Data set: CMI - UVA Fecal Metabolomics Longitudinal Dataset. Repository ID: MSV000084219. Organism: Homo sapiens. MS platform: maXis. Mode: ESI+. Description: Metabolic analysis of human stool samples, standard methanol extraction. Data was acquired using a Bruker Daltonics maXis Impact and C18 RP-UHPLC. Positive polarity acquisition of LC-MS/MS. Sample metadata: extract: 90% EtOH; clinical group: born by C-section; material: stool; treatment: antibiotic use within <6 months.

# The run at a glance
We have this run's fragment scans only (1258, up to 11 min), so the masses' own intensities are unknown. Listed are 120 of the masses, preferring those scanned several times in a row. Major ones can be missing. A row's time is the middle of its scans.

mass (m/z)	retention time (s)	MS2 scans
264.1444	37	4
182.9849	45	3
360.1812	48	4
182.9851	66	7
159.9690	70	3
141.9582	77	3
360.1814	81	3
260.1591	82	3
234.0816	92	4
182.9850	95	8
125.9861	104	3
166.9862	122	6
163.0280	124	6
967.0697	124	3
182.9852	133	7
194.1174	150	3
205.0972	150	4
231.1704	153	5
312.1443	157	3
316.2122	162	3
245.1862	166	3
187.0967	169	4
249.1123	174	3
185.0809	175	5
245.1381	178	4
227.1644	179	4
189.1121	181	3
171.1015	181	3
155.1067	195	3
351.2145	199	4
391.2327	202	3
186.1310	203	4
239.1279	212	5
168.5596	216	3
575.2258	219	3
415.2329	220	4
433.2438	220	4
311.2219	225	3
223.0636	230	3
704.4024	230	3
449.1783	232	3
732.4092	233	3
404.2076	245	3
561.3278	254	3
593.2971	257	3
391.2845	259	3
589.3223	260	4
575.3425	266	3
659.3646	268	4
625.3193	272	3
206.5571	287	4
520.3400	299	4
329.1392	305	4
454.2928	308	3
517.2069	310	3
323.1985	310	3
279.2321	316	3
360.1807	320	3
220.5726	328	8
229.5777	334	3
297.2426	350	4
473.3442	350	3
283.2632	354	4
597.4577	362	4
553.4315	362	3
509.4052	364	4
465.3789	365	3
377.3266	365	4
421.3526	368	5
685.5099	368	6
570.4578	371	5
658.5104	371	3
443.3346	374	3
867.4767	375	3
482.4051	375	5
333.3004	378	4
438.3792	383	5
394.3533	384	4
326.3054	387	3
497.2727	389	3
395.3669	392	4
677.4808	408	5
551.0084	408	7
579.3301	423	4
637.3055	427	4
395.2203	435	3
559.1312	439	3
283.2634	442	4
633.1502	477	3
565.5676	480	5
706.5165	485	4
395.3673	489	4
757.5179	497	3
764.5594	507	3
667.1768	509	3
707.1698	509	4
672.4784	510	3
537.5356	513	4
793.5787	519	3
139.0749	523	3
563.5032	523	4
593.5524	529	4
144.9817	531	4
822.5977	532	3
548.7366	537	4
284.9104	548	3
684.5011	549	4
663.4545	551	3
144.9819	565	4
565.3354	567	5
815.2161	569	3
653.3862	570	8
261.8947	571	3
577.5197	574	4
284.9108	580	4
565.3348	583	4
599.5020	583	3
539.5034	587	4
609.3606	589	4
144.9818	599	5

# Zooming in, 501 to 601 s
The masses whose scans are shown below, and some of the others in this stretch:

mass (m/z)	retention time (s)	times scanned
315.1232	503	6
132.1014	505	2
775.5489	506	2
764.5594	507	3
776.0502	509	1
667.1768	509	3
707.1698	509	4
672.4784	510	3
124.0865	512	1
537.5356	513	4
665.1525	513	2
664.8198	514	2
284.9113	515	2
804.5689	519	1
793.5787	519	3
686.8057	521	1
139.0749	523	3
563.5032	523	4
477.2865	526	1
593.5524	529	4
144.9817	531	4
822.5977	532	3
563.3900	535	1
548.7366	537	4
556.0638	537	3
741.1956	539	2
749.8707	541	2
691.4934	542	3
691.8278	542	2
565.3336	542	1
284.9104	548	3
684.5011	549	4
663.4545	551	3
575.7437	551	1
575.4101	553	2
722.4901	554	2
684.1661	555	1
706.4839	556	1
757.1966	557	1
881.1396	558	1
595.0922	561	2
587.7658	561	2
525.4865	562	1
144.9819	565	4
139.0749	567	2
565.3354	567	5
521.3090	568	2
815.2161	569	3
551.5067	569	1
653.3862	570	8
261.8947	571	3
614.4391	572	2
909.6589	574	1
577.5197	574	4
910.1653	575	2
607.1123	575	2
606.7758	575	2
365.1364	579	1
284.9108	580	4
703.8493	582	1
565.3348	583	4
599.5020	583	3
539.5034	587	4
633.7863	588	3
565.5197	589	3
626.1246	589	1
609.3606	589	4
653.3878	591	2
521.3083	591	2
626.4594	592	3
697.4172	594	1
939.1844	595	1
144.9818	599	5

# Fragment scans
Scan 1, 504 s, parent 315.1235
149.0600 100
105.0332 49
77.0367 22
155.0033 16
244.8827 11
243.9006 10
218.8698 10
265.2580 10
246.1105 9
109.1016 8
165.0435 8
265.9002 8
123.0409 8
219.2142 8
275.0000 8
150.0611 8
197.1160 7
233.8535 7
[M+H]+ of C18H18O5; a weak lead is Diethylene glycol dibenzoate, O=C(OCCOCCOC(=O)c1ccccc1)c1ccccc1 or something close to it. Confidence 0.56.
Peaks:
  105.0332: C7H5O+
  109.1016: C8H13+
  149.0600: C9H9O2+
Candidates for C18H18O5 [M+H]+, with the chance of each:
  Diethylene glycol dibenzoate, O=C(OCCOCCOC(=O)c1ccccc1)c1ccccc1 45%
  not listed 55%

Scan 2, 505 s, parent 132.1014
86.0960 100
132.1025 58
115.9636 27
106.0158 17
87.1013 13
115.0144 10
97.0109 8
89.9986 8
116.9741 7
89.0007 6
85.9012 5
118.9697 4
[M+H]+ of C6H13NO2; a weak lead is Leucine, CC(C)CC(N)C(=O)O or something close to it. Confidence 0.51. Likely class: Carboxylic acids and derivatives.
Peaks:
  86.0960: C5H12N+
  132.1025: C6H14NO2+ precursor

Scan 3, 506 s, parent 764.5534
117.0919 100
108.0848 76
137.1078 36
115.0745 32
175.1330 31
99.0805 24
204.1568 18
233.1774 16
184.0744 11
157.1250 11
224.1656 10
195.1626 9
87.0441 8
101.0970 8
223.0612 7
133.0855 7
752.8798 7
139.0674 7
Fragments with one fitting formula: 133.0855 C6H13O3+, 99.0805 C6H11O+, 87.0441 C4H7O2+.

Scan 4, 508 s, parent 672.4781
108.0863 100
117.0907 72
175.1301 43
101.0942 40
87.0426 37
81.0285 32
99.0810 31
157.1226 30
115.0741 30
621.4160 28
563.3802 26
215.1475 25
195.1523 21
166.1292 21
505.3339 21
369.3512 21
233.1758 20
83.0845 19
Fragments with one fitting formula: 117.0907 C6H13O2+.

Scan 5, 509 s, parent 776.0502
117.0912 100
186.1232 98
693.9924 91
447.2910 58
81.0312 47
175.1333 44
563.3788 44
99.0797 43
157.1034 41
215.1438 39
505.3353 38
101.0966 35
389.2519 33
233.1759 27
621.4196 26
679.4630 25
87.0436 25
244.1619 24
Fragments with one fitting formula: 117.0912 C6H13O2+, 99.0797 C6H11O+, 87.0436 C4H7O2+.

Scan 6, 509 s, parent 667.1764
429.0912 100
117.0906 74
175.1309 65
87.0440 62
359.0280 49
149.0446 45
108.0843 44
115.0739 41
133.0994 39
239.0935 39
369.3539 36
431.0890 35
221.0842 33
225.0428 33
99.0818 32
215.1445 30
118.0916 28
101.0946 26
Reads as siloxane background ion. This scan alone may not settle the call. Confidence 0.93.

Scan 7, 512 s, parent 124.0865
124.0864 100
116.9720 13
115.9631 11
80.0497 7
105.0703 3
Ion formula probably C6H10N3+. This scan alone may not settle the call.

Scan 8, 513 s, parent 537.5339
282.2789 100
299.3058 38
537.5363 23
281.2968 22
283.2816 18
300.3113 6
[M+H]+ of C34H68N2O2; a weak lead is N-[2-(hexadecanoylamino)ethyl]hexadecanamide, CCCCCCCCCCCCCCCC(=O)NCCNC(=O)CCCCCCCCCCCCCCC or something close to it. Confidence 0.68.
Peaks:
  282.2789: C18H36NO+
  299.3058: C18H39N2O+
  537.5363: C34H69N2O2+ precursor

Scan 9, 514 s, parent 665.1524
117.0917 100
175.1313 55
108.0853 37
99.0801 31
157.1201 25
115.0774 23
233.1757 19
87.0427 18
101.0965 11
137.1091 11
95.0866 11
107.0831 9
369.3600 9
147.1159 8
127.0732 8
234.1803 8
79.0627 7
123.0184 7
Fragments with one fitting formula: 123.0184 C5H3N2O2+, 99.0801 C6H11O+.

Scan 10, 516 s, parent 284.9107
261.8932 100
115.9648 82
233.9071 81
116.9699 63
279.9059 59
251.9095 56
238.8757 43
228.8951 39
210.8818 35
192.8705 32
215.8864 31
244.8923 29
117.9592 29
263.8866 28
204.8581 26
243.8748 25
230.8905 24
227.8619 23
Reads as inorganic or metal-containing ion. Confidence 0.65.

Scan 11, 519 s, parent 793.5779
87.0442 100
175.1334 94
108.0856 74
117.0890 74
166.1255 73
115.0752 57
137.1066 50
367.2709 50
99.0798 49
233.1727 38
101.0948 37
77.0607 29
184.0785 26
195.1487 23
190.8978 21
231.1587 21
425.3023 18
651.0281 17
Fragments with one fitting formula: 137.1066 C8H13N2+, 115.0752 C6H11O2+, 99.0798 C6H11O+, 87.0442 C4H7O2+.

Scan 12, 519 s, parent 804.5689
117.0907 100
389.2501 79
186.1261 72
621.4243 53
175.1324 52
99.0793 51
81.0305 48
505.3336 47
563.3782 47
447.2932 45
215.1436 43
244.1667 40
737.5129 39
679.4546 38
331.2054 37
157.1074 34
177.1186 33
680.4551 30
Fragments with one fitting formula: 117.0907 C6H13O2+.

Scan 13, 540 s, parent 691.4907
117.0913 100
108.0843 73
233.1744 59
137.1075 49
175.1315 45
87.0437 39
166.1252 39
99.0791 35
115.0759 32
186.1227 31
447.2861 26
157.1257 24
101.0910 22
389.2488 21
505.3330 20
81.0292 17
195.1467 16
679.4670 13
Fragments with one fitting formula: 87.0437 C4H7O2+.

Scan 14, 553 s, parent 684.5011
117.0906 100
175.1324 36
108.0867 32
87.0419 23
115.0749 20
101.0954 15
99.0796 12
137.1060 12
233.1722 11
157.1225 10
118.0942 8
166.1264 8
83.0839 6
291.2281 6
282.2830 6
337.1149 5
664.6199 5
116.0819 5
Fragments with one fitting formula: 117.0906 C6H13O2+, 115.0749 C6H11O2+, 101.0954 C6H13O+.

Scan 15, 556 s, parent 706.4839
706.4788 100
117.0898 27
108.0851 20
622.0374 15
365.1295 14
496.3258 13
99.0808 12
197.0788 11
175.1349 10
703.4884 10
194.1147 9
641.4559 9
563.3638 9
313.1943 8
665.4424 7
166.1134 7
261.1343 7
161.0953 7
Fragments with one fitting formula: 161.0953 C11H13O+.

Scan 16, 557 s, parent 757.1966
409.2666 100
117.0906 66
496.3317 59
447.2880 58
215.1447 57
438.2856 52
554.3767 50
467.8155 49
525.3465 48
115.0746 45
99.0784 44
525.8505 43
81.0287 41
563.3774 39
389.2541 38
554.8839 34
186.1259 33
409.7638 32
Fragments with one fitting formula: 117.0906 C6H13O2+, 115.0746 C6H11O2+.

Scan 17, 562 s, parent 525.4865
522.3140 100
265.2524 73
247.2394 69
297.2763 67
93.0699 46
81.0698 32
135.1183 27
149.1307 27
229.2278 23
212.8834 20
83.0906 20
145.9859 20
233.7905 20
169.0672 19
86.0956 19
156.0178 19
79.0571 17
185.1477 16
Fragments with one fitting formula: 93.0699 C7H9+, 81.0698 C6H9+.

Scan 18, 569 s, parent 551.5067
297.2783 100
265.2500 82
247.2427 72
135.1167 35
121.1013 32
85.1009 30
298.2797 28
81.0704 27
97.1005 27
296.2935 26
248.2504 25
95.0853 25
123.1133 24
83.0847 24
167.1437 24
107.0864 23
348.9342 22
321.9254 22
Fragments with one fitting formula: 135.1167 C10H15+, 121.1013 C9H13+, 97.1005 C7H13+, 95.0853 C7H11+, 85.1009 C6H13+.

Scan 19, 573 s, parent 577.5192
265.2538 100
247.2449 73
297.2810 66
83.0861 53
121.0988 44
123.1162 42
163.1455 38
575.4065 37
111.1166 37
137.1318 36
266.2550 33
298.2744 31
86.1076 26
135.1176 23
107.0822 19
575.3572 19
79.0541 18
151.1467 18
Ion formula C37H69O4+; adduct and structure open.

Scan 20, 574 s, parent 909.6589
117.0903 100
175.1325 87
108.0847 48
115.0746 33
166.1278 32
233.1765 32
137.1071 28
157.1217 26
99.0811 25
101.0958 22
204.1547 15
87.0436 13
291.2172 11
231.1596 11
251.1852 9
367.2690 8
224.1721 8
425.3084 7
Fragments with one fitting formula: 157.1217 C9H17O2+, 137.1071 C8H13N2+, 117.0903 C6H13O2+, 115.0746 C6H11O2+, 101.0958 C6H13O+, 87.0436 C4H7O2+.

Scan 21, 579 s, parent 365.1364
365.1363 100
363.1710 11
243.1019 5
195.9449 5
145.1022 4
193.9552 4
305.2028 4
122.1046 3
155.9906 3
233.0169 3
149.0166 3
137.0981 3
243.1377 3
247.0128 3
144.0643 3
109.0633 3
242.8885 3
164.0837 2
Ion formula probably C20H22NaO5+. This scan alone may not settle the call.

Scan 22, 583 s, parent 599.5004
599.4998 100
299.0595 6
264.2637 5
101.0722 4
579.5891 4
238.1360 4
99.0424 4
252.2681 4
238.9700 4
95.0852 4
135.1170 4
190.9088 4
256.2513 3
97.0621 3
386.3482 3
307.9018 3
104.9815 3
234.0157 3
Ion formula probably C37H68NaO4+. This ion alone may not settle the call.

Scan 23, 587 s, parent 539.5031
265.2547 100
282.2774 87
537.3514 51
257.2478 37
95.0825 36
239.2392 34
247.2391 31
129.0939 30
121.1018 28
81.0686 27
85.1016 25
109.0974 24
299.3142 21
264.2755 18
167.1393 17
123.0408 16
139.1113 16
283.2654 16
Ion formula probably C34H67O4+. Some main peaks are unassigned, so the spectrum may be mixed.

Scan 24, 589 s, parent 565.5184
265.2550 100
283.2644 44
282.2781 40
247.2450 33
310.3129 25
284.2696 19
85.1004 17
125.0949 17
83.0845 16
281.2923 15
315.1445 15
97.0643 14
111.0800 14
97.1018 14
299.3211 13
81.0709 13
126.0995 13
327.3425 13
Ion formula probably C36H69O4+.

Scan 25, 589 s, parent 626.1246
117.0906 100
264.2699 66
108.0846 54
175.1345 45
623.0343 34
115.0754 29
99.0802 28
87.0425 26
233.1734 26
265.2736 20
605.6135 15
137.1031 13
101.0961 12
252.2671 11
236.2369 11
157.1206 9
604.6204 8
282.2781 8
Fragments with one fitting formula: 117.0906 C6H13O2+, 115.0754 C6H11O2+, 101.0961 C6H13O+, 99.0802 C6H11O+.

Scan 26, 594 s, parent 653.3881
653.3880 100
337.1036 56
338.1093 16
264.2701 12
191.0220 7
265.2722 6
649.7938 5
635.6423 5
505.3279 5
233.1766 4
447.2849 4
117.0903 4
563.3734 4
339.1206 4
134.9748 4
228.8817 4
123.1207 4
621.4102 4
Fragments with one fitting formula: 117.0903 C6H13O2+.

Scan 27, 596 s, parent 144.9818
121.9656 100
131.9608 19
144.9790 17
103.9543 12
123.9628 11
Reads as inorganic or metal-containing ion. Confidence 0.80.

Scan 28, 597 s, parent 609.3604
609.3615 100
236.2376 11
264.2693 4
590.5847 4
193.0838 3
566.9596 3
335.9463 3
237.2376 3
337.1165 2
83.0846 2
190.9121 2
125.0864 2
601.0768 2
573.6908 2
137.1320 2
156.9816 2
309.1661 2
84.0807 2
Fragments with one fitting formula: 137.1320 C10H17+, 84.0807 C5H10N+. Possible markers: 84.0807 (lysine or pipecolate immonium).

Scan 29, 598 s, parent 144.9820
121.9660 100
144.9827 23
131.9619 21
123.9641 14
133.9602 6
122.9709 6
Reads as inorganic or metal-containing ion. Confidence 0.80.

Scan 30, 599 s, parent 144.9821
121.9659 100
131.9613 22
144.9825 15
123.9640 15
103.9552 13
Reads as inorganic or metal-containing ion. Confidence 0.80.

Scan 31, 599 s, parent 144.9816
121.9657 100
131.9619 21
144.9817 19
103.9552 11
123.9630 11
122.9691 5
Reads as inorganic or metal-containing ion. Confidence 0.80.

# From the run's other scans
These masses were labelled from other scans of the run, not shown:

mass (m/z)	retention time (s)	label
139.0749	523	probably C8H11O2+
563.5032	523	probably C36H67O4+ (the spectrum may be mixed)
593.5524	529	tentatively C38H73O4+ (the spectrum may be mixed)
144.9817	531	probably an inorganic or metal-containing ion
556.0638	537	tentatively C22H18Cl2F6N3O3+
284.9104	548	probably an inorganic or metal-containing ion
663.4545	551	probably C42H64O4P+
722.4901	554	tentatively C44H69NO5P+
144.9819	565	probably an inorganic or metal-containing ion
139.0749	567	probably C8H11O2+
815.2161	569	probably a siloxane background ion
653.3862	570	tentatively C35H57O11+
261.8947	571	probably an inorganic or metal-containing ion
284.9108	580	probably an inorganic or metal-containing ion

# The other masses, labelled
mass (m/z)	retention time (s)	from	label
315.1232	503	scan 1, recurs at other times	tentatively Diethylene glycol dibenzoate or an isomer, C18H18O5 [M+H]+, usually a lab contaminant (perhaps background, or a peak's tail)
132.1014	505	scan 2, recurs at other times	tentatively Leucine or an isomer, C6H13NO2 [M+H]+ (perhaps background, or a peak's tail)
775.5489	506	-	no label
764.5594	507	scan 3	no label
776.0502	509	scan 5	no label
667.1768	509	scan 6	probably a siloxane background ion
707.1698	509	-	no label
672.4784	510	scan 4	no label
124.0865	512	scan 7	tentatively C6H10N3+
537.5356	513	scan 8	tentatively N-[2-(hexadecanoylamino)ethyl]hexadecanamide or an isomer, C34H68N2O2 [M+H]+, usually a lab contaminant
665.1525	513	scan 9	no label
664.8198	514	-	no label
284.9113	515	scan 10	probably an inorganic or metal-containing ion
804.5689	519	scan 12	no label
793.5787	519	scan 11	no label
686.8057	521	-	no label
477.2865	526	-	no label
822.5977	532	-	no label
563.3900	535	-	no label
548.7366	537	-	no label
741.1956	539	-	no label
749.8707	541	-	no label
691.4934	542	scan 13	no label
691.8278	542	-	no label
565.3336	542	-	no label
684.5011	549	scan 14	no label
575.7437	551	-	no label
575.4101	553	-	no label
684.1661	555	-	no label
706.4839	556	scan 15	no label
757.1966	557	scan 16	no label
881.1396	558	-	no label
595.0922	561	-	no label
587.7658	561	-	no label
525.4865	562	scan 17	no label
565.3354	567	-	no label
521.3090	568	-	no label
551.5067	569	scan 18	no label
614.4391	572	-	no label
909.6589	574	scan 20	no label
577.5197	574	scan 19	probably C37H69O4+
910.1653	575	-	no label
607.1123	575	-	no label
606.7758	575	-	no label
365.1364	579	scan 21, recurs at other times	tentatively C20H22NaO5+ (perhaps background, or a peak's tail)
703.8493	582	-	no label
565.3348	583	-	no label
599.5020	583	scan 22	tentatively C37H68NaO4+
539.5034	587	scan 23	tentatively C34H67O4+ (the spectrum may be mixed)
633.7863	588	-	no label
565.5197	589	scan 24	tentatively C36H69O4+
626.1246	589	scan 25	no label
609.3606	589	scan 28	no label
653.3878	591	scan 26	no label
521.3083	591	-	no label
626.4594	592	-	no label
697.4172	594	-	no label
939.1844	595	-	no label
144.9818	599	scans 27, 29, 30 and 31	probably an inorganic or metal-containing ion